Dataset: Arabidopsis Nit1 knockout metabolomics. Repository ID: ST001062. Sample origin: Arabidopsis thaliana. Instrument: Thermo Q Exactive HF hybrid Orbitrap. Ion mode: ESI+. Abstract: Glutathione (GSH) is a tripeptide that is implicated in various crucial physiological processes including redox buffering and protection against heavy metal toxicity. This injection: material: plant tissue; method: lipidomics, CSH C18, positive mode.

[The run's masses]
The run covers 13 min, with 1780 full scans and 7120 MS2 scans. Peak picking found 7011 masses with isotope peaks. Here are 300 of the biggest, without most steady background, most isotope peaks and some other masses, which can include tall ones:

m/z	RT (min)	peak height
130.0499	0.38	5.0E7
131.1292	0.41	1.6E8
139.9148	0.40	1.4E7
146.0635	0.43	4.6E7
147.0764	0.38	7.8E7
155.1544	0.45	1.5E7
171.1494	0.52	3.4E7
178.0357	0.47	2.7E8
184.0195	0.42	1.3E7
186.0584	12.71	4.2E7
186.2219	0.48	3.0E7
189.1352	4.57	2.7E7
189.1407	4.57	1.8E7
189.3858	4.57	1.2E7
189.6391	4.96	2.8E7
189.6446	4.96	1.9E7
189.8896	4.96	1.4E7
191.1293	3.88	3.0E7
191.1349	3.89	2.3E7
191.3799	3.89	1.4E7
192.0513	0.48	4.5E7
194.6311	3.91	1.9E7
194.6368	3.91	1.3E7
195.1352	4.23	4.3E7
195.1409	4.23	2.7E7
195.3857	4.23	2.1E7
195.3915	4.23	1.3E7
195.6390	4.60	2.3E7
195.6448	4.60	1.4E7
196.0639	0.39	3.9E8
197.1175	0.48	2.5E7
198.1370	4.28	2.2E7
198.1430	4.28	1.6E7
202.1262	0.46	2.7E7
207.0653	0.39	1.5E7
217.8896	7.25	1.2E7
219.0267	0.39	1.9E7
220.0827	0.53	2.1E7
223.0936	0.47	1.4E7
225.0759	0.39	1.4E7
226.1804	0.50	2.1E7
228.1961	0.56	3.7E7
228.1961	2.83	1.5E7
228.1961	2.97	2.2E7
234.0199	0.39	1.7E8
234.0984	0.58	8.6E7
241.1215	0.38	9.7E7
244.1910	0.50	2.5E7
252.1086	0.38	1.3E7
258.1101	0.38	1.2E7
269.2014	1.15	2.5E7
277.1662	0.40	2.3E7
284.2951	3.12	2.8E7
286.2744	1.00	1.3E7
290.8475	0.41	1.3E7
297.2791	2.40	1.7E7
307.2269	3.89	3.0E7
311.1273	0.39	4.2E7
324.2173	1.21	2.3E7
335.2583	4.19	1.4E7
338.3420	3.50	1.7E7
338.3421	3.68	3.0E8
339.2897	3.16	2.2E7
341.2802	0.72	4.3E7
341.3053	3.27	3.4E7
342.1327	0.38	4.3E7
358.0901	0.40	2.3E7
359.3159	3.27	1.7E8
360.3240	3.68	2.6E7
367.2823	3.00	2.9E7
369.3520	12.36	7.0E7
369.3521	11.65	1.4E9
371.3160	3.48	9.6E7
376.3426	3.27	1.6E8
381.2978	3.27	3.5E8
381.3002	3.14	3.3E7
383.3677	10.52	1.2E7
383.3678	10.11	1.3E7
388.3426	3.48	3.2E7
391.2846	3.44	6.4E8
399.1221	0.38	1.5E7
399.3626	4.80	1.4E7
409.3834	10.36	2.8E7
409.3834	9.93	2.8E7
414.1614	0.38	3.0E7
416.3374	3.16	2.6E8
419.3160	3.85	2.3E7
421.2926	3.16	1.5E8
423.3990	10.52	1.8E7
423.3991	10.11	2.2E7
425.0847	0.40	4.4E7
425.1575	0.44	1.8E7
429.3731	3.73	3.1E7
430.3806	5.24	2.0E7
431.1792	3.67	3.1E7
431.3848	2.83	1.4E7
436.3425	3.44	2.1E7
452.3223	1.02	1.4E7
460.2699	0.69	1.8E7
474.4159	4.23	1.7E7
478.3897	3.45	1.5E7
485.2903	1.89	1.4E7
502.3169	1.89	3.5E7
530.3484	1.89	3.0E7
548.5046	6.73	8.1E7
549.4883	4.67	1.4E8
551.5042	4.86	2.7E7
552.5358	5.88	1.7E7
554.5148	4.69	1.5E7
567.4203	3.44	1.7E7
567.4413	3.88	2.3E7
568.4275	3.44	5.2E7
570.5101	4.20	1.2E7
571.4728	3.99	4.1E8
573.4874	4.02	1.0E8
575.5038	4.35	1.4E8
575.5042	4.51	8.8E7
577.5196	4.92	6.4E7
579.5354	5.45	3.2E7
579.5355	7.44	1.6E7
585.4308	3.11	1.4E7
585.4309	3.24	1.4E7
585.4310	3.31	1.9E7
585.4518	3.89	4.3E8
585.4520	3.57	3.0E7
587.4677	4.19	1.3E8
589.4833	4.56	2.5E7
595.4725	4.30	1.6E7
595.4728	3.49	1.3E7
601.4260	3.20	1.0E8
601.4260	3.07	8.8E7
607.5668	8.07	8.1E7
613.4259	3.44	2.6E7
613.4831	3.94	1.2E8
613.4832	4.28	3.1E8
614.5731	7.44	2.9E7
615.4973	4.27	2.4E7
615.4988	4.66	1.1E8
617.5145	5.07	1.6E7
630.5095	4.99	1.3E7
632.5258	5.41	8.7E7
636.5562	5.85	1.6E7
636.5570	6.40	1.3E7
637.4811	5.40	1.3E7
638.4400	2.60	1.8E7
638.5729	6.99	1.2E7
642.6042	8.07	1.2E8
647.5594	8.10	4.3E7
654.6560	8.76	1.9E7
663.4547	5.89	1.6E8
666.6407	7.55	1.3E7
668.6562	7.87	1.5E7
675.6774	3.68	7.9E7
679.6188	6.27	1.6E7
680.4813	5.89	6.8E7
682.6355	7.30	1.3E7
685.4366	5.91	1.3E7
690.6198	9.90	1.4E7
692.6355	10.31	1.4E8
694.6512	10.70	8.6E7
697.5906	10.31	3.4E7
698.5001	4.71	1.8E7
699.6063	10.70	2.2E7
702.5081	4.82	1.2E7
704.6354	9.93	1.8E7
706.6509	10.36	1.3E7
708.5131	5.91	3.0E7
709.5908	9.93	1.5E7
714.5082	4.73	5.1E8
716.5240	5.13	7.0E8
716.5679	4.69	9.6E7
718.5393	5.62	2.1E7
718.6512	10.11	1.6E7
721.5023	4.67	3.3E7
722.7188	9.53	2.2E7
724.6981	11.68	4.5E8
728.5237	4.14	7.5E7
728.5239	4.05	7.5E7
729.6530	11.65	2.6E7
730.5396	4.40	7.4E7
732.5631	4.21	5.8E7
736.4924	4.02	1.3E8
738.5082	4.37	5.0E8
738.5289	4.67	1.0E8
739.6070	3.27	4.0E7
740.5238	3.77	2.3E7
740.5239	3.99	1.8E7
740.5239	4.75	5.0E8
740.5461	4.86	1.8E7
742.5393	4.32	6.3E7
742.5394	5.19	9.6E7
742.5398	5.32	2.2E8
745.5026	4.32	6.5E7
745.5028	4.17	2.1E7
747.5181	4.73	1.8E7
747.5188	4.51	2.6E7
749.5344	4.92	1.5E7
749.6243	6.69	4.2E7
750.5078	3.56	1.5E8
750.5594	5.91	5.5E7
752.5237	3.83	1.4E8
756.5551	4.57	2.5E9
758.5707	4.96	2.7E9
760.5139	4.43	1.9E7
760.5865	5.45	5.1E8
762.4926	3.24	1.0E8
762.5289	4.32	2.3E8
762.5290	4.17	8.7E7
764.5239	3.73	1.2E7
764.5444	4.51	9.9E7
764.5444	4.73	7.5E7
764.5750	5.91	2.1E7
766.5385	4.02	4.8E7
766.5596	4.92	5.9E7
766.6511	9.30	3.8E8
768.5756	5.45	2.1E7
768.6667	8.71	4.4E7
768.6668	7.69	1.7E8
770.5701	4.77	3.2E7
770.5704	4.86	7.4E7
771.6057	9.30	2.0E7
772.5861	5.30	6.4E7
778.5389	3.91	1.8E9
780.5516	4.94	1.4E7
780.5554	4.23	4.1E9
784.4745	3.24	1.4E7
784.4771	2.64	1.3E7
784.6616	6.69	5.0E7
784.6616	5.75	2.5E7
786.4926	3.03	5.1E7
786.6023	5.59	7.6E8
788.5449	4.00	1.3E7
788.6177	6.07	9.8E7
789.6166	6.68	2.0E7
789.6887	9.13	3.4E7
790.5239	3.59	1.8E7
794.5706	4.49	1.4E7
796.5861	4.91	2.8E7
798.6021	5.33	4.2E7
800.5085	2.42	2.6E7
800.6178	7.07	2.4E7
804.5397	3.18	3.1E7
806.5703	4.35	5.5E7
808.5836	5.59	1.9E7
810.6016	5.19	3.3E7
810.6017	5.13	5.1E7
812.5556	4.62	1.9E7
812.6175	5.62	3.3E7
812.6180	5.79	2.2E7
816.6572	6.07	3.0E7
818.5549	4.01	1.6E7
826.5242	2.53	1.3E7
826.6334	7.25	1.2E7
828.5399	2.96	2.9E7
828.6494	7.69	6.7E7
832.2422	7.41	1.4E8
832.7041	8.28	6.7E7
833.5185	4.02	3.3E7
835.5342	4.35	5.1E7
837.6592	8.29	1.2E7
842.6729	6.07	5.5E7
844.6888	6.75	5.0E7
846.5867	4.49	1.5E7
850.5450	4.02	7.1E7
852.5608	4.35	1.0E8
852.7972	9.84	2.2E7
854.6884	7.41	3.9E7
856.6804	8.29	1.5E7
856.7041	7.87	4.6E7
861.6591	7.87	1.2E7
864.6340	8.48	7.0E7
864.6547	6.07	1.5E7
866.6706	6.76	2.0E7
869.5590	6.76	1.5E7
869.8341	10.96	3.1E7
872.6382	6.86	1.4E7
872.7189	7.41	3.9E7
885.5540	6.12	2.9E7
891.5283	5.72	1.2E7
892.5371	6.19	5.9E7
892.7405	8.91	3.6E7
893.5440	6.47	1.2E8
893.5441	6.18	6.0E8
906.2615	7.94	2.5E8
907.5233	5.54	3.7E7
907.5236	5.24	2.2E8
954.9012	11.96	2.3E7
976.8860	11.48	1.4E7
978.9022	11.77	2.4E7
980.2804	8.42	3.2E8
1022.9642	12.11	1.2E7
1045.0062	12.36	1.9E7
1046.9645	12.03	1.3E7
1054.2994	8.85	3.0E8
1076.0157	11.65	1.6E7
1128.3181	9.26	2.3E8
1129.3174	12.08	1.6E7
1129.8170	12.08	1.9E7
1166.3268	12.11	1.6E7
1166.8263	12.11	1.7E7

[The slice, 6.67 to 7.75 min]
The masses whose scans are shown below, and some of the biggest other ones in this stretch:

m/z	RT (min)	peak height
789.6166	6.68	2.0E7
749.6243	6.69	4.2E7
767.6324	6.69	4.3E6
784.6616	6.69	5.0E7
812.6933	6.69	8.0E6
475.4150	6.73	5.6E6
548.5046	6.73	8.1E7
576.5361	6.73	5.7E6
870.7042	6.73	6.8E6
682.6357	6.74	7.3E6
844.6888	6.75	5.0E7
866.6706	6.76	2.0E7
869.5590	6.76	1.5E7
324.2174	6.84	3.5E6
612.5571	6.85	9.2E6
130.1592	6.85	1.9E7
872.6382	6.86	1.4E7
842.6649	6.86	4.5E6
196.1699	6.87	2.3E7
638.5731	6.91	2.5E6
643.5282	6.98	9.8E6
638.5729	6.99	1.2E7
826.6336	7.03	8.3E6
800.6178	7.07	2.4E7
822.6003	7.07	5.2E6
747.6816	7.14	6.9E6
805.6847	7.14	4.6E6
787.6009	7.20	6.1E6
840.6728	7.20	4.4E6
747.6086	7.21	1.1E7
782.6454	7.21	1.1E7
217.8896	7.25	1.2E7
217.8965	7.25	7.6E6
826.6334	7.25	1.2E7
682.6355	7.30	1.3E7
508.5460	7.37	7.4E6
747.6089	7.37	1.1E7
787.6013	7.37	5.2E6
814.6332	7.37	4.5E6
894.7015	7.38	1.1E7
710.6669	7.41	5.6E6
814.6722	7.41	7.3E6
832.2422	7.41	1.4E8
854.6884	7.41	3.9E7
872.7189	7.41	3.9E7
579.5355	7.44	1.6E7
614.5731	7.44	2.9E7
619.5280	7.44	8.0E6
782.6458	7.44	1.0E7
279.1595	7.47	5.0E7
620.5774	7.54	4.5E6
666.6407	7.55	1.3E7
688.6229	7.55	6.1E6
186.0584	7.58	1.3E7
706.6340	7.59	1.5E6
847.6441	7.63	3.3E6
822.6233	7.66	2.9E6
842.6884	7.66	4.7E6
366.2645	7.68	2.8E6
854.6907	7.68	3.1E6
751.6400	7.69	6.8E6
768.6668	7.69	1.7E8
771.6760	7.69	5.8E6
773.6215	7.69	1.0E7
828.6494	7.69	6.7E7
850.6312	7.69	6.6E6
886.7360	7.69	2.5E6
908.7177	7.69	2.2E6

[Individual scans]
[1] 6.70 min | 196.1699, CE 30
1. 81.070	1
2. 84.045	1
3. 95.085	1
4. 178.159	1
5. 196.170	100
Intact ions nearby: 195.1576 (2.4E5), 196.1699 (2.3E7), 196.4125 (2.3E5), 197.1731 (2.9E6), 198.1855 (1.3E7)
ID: Ion formula C12H22NO+; adduct and structure open.
Fragment ions: 196.170 = C12H22NO+ (precursor); 178.159 = C12H20N+ (loss of H2O); 95.085 = C7H11+; 84.045 = C4H6NO+; 81.070 = C6H9+

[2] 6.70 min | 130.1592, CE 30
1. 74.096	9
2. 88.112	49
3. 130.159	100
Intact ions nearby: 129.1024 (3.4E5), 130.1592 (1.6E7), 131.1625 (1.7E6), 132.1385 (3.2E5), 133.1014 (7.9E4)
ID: Ion formula C8H20N+; adduct and structure open. Likely class: Organonitrogen compounds.
Fragment ions: 130.159 = C8H20N+ (precursor); 88.112 = C5H14N+ (loss of C3H6); 74.096 = C4H12N+ (loss of C4H8)

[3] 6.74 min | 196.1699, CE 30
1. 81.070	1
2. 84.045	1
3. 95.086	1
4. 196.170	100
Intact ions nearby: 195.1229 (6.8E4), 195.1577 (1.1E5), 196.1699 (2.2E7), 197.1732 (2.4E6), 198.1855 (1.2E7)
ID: Ion formula C12H22NO+; adduct and structure open.
Fragment ions: 196.170 = C12H22NO+ (precursor); 95.086 = C7H11+; 84.045 = C4H6NO+; 81.070 = C6H9+

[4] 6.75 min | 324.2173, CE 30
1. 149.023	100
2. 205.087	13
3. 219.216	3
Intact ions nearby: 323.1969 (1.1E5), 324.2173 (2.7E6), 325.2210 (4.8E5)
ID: Ion formula C18H30NO4+; adduct and structure open. Likely class: Benzene and substituted derivatives.
Fragment ions: 149.023 = C8H5O3+

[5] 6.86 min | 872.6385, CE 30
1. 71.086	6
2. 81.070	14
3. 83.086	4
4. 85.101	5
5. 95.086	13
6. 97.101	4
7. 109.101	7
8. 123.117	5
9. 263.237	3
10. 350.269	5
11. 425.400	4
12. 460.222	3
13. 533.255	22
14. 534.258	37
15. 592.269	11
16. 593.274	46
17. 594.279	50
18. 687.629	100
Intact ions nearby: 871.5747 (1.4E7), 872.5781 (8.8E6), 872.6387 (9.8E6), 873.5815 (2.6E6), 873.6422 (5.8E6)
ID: PS 42:2, C48H90NO10P, [M+H]+; phosphatidylserine by its class-specific fragments.
Fragment ions: 687.629 = C45H83O4+; 534.258 = C25H43O10P+•; 350.269 = C21H36NO3+; 123.117 = C9H15+; 109.101 = C8H13+; 97.101 = C7H13+; 95.086 = C7H11+; 85.101 = C6H13+; 83.086 = C6H11+; 81.070 = C6H9+; 71.086 = C5H11+

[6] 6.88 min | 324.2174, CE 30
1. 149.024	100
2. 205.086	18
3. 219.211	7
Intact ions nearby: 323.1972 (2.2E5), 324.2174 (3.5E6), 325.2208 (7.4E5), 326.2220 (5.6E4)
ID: Ion C18H30NO4+, likely [M+NH4]+ of C18H26O4; structure open. Likely class: Benzene and substituted derivatives.
Chance of each structure for C18H26O4 [M+NH4]+: 1-O-butyl 2-O-hexyl benzene-1,2-dicarboxylate, CCCCCCOC(=O)c1ccccc1C(=O)OCCCC 0.13; not listed 0.87
Fragment ions: 219.211 = C16H27+; 149.024 = C8H5O3+

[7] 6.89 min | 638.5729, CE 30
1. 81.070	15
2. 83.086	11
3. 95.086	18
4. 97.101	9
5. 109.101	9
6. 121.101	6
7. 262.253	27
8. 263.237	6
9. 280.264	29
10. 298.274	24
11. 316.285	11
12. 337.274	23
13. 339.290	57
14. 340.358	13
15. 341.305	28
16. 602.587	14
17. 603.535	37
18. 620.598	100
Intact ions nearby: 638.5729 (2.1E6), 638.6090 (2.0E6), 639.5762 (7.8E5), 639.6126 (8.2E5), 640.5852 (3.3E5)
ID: Ion formula C39H76NO5+; adduct and structure open.
Fragment ions: 603.535 = C39H71O4+ (loss of H2O + NH3); 341.305 = C21H41O3+; 340.358 = C22H46NO+; 339.290 = C21H39O3+; 337.274 = C21H37O3+; 316.285 = C18H38NO3+; 298.274 = C18H36NO2+; 280.264 = C18H34NO+; 263.237 = C18H31O+; 262.253 = C18H32N+; 121.101 = C9H13+; 109.101 = C8H13+; 97.101 = C7H13+; 95.086 = C7H11+; 83.086 = C6H11+; 81.070 = C6H9+

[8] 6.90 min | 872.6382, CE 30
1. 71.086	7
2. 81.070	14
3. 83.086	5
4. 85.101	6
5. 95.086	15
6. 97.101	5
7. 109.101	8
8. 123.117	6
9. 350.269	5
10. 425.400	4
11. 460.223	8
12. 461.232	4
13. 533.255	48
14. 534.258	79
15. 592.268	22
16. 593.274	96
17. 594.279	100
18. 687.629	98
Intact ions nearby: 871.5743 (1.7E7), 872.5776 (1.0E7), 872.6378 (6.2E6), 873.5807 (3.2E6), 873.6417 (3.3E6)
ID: Ion formula probably C48H91NO10P+. The spectrum may be mixed.

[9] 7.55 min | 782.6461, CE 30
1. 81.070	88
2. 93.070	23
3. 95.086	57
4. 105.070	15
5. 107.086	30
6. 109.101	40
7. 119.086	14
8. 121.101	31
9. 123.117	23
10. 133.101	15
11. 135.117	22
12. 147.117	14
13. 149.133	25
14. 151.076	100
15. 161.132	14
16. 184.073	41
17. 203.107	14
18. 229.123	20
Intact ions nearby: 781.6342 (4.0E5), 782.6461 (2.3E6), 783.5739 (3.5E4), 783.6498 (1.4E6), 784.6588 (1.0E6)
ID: Fragments with one fitting formula: 161.132 C12H17+, 151.076 C9H11O2+, 149.133 C11H17+, 147.117 C11H15+, 135.117 C10H15+, 133.101 C10H13+, 123.117 C9H15+, 121.101 C9H13+, 119.086 C9H11+, 109.101 C8H13+, 107.086 C8H11+, 105.070 C8H9+, 95.086 C7H11+, 93.070 C7H9+, 81.070 C6H9+.

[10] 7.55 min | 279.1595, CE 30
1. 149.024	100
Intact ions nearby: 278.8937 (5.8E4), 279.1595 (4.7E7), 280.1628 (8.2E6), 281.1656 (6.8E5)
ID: [M+H]+ of C16H22O4; a weak lead is Dibutyl phthalate, CCCCOC(=O)c1ccccc1C(=O)OCCCC or something close to it. Likely class: Benzene and substituted derivatives.
Chance of each structure for C16H22O4 [M+H]+: Dibutyl phthalate, CCCCOC(=O)c1ccccc1C(=O)OCCCC 0.47; Diisobutyl phthalate, CC(C)COC(=O)c1ccccc1C(=O)OCC(C)C 0.06; Octyl hydrogen phthalate, CCCCCCCCOC(=O)c1ccccc1C(=O)O 0.05; not listed 0.42
Fragment ions: 149.024 = C8H5O3+

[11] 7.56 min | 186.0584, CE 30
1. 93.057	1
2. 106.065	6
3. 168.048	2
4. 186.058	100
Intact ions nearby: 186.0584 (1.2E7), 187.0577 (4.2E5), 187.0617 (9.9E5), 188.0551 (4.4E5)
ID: Ion formula probably C8H12NO2S+. The call may need more than this one scan.
Fragment ions: 186.058 = C8H12NO2S+ (precursor); 168.048 = C8H10NOS+ (loss of H2O); 106.065 = C7H8N+ (loss of CH4O2S); 93.057 = C6H7N+•

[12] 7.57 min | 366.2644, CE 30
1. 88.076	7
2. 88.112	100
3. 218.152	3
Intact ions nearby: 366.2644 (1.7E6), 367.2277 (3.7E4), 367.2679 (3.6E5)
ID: Ion formula probably C21H36NO4+.
Fragment ions: 88.112 = C5H14N+; 88.076 = C4H10NO+

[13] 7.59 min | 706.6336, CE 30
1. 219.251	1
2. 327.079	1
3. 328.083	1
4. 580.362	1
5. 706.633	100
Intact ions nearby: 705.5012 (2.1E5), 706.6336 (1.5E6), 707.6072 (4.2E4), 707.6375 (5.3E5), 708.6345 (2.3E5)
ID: Ion formula C42H85NNaO5+; adduct and structure open. This ion alone may not settle the call.

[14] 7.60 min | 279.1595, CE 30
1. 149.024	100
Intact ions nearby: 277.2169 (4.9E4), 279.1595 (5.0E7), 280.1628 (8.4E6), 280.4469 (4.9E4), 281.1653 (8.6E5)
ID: [M+H]+ of C16H22O4; a weak lead is Dibutyl phthalate, CCCCOC(=O)c1ccccc1C(=O)OCCCC or something close to it.
Chance of each structure for C16H22O4 [M+H]+: Dibutyl phthalate, CCCCOC(=O)c1ccccc1C(=O)OCCCC 0.47; Diisobutyl phthalate, CC(C)COC(=O)c1ccccc1C(=O)OCC(C)C 0.06; Octyl hydrogen phthalate, CCCCCCCCOC(=O)c1ccccc1C(=O)O 0.05; not listed 0.42
Fragment ions: 149.024 = C8H5O3+

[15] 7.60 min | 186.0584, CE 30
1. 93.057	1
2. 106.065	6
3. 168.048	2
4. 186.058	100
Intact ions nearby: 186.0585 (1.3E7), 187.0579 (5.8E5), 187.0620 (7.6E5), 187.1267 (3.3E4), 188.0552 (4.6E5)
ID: Ion formula probably C8H12NO2S+. The call may need more than this one scan.
Fragment ions: 186.058 = C8H12NO2S+ (precursor); 168.048 = C8H10NOS+ (loss of H2O); 106.065 = C7H8N+ (loss of CH4O2S); 93.057 = C6H7N+•

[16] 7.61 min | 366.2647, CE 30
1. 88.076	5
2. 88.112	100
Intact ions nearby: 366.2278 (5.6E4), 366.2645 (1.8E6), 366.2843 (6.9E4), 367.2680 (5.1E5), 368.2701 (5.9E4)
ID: Ion formula probably C21H36NO4+.
Fragment ions: 88.112 = C5H14N+; 88.076 = C4H10NO+

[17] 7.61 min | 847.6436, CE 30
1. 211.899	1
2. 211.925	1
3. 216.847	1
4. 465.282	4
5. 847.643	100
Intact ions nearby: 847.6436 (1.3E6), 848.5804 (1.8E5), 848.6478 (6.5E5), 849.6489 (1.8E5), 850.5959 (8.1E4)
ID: [M+Na]+ of C52H88O7; probably CCCCCC=CCC=CCCCCCCCC(=O)OCC1OC(OC2CCC3(C)C(=CCC4C3CCC3(C)C(C(C)CCC(C)C(C)C)CCC43)C2)C(O)C(O)C1O or a near isomer.
Chance of each structure for C52H88O7 [M+Na]+: CCCCCC=CCC=CCCCCCCCC(=O)OCC1OC(OC2CCC3(C)C(=CCC4C3CCC3(C)C(C(C)CCC(C)C(C)C)CCC43)C2)C(O)C(O)C1O 0.42; CCCCCCCC=CCCCCCCCC(=O)OCC1OC(OC2CCC3(C)C(=CCC4C3CCC3(C)C(C(C)C=CC(CC)C(C)C)CCC43)C2)C(O)C(O)C1O 0.04; not listed 0.54
Fragment ions: 847.643 = C52H88NaO7+ (precursor); 465.282 = C24H42NaO7+

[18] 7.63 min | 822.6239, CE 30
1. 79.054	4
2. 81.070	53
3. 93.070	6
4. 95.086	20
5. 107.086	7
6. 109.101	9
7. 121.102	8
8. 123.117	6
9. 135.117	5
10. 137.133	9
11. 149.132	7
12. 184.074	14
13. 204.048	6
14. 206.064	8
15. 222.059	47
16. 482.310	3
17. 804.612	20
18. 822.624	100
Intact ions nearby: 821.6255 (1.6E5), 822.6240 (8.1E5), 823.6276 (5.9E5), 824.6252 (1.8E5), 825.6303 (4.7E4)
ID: Precursor loses H2O to 804.612. Fragments with one fitting formula: 149.132 C11H17+, 137.133 C10H17+, 135.117 C10H15+, 123.117 C9H15+, 121.102 C9H13+, 109.101 C8H13+, 107.086 C8H11+, 95.086 C7H11+, 93.070 C7H9+, 81.070 C6H9+, 79.054 C6H7+.

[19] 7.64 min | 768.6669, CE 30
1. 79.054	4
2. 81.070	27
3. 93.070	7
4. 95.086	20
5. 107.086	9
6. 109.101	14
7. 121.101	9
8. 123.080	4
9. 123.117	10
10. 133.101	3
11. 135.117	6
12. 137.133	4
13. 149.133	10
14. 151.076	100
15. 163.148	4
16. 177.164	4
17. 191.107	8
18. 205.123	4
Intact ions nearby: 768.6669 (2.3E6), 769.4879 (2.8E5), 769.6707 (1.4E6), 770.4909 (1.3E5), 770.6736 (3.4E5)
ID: Ion C53H86NO2+, likely [M+NH4]+ of C53H82O2; structure open. Likely class: Prenol lipids.
Chance of each structure for C53H82O2 [M+NH4]+: plastochromanol 8, CC(C)=CCCC(C)=CCCC(C)=CCCC(C)=CCCC(C)=CCCC(C)=CCCC(C)=CCCC(C)=CCCC1(C)CCc2cc(O)c(C)c(C)c2O1 0.25; plastoquinol-9, CC(C)=CCCC(C)=CCCC(C)=CCCC(C)=CCCC(C)=CCCC(C)=CCCC(C)=CCCC(C)=CCCC(C)=CCc1cc(O)c(C)c(C)c1O 0.22; not listed 0.53
Fragment ions: 205.123 = C13H17O2+; 191.107 = C12H15O2+; 177.164 = C13H21+; 151.076 = C9H11O2+; 149.133 = C11H17+; 137.133 = C10H17+; 135.117 = C10H15+; 123.117 = C9H15+; 123.080 = C8H11O+; 121.101 = C9H13+; 109.101 = C8H13+; 107.086 = C8H11+; 95.086 = C7H11+; 93.070 = C7H9+; 81.070 = C6H9+

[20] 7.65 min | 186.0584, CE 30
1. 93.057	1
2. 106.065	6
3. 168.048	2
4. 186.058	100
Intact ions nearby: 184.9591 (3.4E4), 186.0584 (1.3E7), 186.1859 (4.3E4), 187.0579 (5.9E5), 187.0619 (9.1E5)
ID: Ion formula probably C8H12NO2S+. The call may need more than this one scan.
Fragment ions: 186.058 = C8H12NO2S+ (precursor); 168.048 = C8H10NOS+ (loss of H2O); 106.065 = C7H8N+ (loss of CH4O2S); 93.057 = C6H7N+•

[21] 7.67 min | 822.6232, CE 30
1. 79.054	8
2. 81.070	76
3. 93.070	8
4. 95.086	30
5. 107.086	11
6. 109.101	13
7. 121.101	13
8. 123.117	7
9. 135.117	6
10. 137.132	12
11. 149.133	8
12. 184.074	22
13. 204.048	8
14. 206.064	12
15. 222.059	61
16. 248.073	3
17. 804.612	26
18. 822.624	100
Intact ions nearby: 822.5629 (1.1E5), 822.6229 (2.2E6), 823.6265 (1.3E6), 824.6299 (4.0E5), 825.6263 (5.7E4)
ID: Precursor loses H2O to 804.612. Fragments with one fitting formula: 149.133 C11H17+, 137.132 C10H17+, 135.117 C10H15+, 123.117 C9H15+, 121.101 C9H13+, 109.101 C8H13+, 107.086 C8H11+, 95.086 C7H11+, 93.070 C7H9+, 81.070 C6H9+, 79.054 C6H7+.

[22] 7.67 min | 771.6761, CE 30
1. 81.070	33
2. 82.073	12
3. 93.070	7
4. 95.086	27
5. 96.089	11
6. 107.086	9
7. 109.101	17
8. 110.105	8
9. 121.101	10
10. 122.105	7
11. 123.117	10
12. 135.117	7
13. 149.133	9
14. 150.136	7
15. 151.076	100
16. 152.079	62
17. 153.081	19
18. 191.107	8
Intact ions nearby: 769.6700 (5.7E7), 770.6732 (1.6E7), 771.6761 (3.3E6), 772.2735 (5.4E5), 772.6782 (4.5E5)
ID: Fragments with one fitting formula: 151.076 C9H11O2+, 149.133 C11H17+, 135.117 C10H15+, 123.117 C9H15+, 121.101 C9H13+, 109.101 C8H13+, 107.086 C8H11+, 95.086 C7H11+, 93.070 C7H9+, 81.070 C6H9+.

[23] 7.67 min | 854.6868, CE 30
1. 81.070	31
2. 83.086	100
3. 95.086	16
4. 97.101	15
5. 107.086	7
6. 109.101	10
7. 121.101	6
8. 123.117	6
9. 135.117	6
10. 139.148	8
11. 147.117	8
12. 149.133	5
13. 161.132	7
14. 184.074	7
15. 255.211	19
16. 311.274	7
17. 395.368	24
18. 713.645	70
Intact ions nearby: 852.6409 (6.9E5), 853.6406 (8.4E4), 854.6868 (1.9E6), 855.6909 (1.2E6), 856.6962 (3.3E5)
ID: Ion formula probably C53H92NO7+. The call may need more than this one scan.
Chance of each structure for C53H88O7 [M+NH4]+: C=C(C)C(CC)CCC(C)C1CCC2C3CC=C4CC(OC5OC(COC(=O)CCCCCCCC=CCC=CCCCCC)C(O)C(O)C5O)CCC4(C)C3CCC12C 0.06; CCCCCCC=CCC=CCCCCCCCC(=O)OCC1OC(OC2CCC3(C)C(=CCC4C3CCC3(C)C(C(C)C=CC(C)C(C)C)CCC43)C2)C(O)C(O)C1O 0.04; not listed 0.90
Fragment ions: 713.645 = C47H85O4+; 395.368 = C29H47+; 311.274 = C23H35+; 255.211 = C19H27+; 161.132 = C12H17+; 149.133 = C11H17+; 147.117 = C11H15+; 139.148 = C10H19+; 135.117 = C10H15+; 123.117 = C9H15+; 121.101 = C9H13+; 109.101 = C8H13+; 107.086 = C8H11+; 97.101 = C7H13+; 95.086 = C7H11+; 83.086 = C6H11+; 81.070 = C6H9+

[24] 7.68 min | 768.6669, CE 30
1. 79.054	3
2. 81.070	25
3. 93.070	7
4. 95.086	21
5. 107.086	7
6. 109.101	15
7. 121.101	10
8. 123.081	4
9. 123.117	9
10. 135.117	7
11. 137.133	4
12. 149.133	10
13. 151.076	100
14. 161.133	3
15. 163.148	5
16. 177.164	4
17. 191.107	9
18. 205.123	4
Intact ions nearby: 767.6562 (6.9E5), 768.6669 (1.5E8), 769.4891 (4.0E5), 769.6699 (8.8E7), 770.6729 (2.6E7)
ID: Ion C53H86NO2+, likely [M+NH4]+ of C53H82O2; structure open. Likely class: Prenol lipids.
Chance of each structure for C53H82O2 [M+NH4]+: plastochromanol 8, CC(C)=CCCC(C)=CCCC(C)=CCCC(C)=CCCC(C)=CCCC(C)=CCCC(C)=CCCC(C)=CCCC1(C)CCc2cc(O)c(C)c(C)c2O1 0.25; plastoquinol-9, CC(C)=CCCC(C)=CCCC(C)=CCCC(C)=CCCC(C)=CCCC(C)=CCCC(C)=CCCC(C)=CCCC(C)=CCc1cc(O)c(C)c(C)c1O 0.22; not listed 0.53
Fragment ions: 191.107 = C12H15O2+; 163.148 = C12H19+; 151.076 = C9H11O2+; 149.133 = C11H17+; 137.133 = C10H17+; 135.117 = C10H15+; 123.117 = C9H15+; 123.081 = C8H11O+; 121.101 = C9H13+; 109.101 = C8H13+; 107.086 = C8H11+; 95.086 = C7H11+; 93.070 = C7H9+; 81.070 = C6H9+

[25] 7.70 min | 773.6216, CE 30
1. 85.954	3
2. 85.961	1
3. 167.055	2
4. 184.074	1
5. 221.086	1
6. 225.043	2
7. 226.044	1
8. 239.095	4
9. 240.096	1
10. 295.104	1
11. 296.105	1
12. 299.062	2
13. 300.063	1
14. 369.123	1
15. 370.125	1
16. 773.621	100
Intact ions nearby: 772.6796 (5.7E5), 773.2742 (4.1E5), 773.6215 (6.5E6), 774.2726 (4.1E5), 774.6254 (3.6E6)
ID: Elutes with scan 19, and together they fit one molecule, C53H82O2, as [M+NH4]+ there and [M+Na]+ here. That would make the ion C53H82NaO2+.

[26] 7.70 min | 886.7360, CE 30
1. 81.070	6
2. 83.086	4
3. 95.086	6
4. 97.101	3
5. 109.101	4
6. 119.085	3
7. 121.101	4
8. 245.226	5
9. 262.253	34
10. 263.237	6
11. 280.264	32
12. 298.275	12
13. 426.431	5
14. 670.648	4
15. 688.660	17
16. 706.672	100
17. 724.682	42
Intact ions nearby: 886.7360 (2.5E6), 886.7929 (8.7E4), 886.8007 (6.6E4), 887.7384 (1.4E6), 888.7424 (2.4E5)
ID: Tentatively the lipid HexCer 45:1;O4 (C51H99NO10, [M+H]+).
Fragment ions: 724.682 = C45H90NO5+; 706.672 = C45H88NO4+; 688.660 = C45H86NO3+; 426.431 = C27H56NO2+; 298.275 = C18H36NO2+; 280.264 = C18H34NO+; 263.237 = C18H31O+; 262.253 = C18H32N+; 245.226 = C18H29+; 95.086 = C7H11+; 81.070 = C6H9+

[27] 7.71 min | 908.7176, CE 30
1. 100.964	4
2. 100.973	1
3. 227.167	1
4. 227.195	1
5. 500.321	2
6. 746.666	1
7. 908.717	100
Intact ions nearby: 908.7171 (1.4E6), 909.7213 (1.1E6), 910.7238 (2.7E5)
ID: Elutes with scan 26, and the two masses fit one molecule, C51H99NO10, as [M+H]+ there and [M+Na]+ here. The ion is then C51H99NNaO10+.

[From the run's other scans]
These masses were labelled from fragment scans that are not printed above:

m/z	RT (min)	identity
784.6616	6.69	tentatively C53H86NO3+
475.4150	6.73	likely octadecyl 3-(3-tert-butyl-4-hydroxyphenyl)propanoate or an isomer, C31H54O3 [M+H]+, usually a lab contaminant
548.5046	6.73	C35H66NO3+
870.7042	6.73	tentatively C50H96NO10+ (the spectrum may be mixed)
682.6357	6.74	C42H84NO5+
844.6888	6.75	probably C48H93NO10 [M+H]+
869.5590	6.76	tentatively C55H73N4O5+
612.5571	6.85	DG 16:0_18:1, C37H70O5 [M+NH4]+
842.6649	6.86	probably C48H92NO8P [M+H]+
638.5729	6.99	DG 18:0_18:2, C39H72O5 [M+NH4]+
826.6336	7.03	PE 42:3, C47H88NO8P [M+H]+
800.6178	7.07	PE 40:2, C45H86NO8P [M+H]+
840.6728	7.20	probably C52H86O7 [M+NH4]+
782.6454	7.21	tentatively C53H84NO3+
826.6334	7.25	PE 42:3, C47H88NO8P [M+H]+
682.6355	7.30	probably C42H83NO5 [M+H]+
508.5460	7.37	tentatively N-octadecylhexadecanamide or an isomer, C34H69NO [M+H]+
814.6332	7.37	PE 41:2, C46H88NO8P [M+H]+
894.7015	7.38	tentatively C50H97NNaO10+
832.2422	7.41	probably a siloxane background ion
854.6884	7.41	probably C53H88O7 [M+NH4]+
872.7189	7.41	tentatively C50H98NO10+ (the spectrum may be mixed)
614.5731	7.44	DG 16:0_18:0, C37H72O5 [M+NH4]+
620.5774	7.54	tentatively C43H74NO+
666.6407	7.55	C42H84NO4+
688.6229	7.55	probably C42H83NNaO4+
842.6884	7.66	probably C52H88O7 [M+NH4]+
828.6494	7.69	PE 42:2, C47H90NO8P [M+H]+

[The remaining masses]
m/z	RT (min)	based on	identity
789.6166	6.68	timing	probably [M+Na]+ of the molecule that gives 784.6616 (tentatively C53H82O3)
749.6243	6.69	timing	probably [M+H-H2O]+ of the molecule that gives 784.6616 (tentatively C53H82O3)
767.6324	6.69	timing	probably [M+H]+ of the molecule that gives 784.6616 (tentatively C53H82O3)
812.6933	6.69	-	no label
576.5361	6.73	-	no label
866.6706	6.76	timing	probably [M+Na]+ of the molecule that gives 844.6888 (C48H93NO10)
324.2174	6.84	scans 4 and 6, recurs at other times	probably C18H26O4 [M+NH4]+ (perhaps background, or a peak's tail)
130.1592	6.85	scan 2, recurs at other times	C8H20N+ (perhaps background, or a peak's tail)
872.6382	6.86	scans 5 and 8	PS 42:2, C48H90NO10P [M+H]+
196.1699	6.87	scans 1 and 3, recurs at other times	C12H22NO+ (perhaps background, or a peak's tail)
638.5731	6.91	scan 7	C39H76NO5+
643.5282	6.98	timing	probably [M+Na]+ of the molecule that gives 638.5729 (DG 18:0_18:2)
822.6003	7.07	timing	probably [M+Na]+ of the molecule that gives 800.6178 (PE 40:2)
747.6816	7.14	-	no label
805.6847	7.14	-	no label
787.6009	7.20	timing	probably [M+Na]+ of the molecule that gives 782.6454 (tentatively C53H80O3)
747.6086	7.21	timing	probably [M+H-H2O]+ of the molecule that gives 782.6454 (tentatively C53H80O3)
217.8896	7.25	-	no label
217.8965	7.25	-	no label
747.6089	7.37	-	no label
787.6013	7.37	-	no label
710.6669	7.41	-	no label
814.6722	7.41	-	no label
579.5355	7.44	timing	probably [M+H-H2O]+ of the molecule that gives 614.5731 (DG 16:0_18:0)
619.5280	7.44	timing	probably [M+Na]+ of the molecule that gives 614.5731 (DG 16:0_18:0)
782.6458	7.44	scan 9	no label
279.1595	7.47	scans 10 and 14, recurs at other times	tentatively Dibutyl phthalate or an isomer, C16H22O4 [M+H]+, usually a lab contaminant (perhaps background, or a peak's tail)
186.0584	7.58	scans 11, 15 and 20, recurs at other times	tentatively C8H12NO2S+ (perhaps background, or a peak's tail)
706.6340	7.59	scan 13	probably C42H85NNaO5+
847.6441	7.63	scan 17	likely CCCCCC=CCC=CCCCCCCCC(=O)OCC1OC(OC2CCC3(C)C(=CCC4C3CCC3(C)C(C(C)CCC(C)C(C)C)CCC43)C2)C(O)C(O)C1O or an isomer, C52H88O7 [M+Na]+
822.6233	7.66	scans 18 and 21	no label
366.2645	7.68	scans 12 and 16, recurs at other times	tentatively C21H36NO4+ (perhaps background, or a peak's tail)
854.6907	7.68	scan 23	tentatively C53H92NO7+
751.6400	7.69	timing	probably [M+H]+ of the molecule that gives 768.6668 (C53H82O2)
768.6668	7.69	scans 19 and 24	probably C53H82O2 [M+NH4]+
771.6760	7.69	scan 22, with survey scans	probably an isotope peak of 768.6668
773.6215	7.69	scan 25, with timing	probably [M+Na]+ of the molecule that gives 768.6668 (C53H82O2)
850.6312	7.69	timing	probably [M+Na]+ of the molecule that gives 828.6494 (PE 42:2)
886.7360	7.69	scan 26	tentatively HexCer 45:1;O4, C51H99NO10 [M+H]+
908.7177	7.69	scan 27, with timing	probably [M+Na]+ of the molecule that gives 886.7360 (tentatively HexCer 45:1;O4)

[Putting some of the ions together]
- At 6.69 min, 4 masses probably come from one molecule, C53H82O3: 784.6616 [M+NH4]+, 767.6324 [M+H]+, 789.6166 [M+Na]+ and 749.6243 [M+H-H2O]+.
- At 6.75 min, 2 masses probably come from one molecule, C48H93NO10: 844.6888 [M+H]+ and 866.6706 [M+Na]+.
- At 6.99 min, 2 masses probably come from one molecule, DG 18:0_18:2 (C39H72O5): 638.5729 [M+NH4]+ and 643.5282 [M+Na]+.
- At 7.07 min, 2 masses probably come from one molecule, PE 40:2 (C45H86NO8P): 800.6178 [M+H]+ and 822.6003 [M+Na]+.
- At 7.21 min, 3 masses probably come from one molecule, C53H80O3: 782.6454 [M+NH4]+, 787.6009 [M+Na]+ and 747.6086 [M+H-H2O]+.
- At 7.44 min, 3 masses probably come from one molecule, DG 16:0_18:0 (C37H72O5): 614.5731 [M+NH4]+, 619.5280 [M+Na]+ and 579.5355 [M+H-H2O]+.
- At 7.69 min, 2 masses probably come from one molecule, PE 42:2 (C47H90NO8P): 828.6494 [M+H]+ and 850.6312 [M+Na]+.
- At 7.69 min, 3 masses probably come from one molecule, C53H82O2: 768.6668 [M+NH4]+, 751.6400 [M+H]+ and 773.6215 [M+Na]+.
- At 7.69 min, 2 masses probably come from one molecule, tentatively HexCer 45:1;O4 (C51H99NO10): 886.7360 [M+H]+ and 908.7177 [M+Na]+.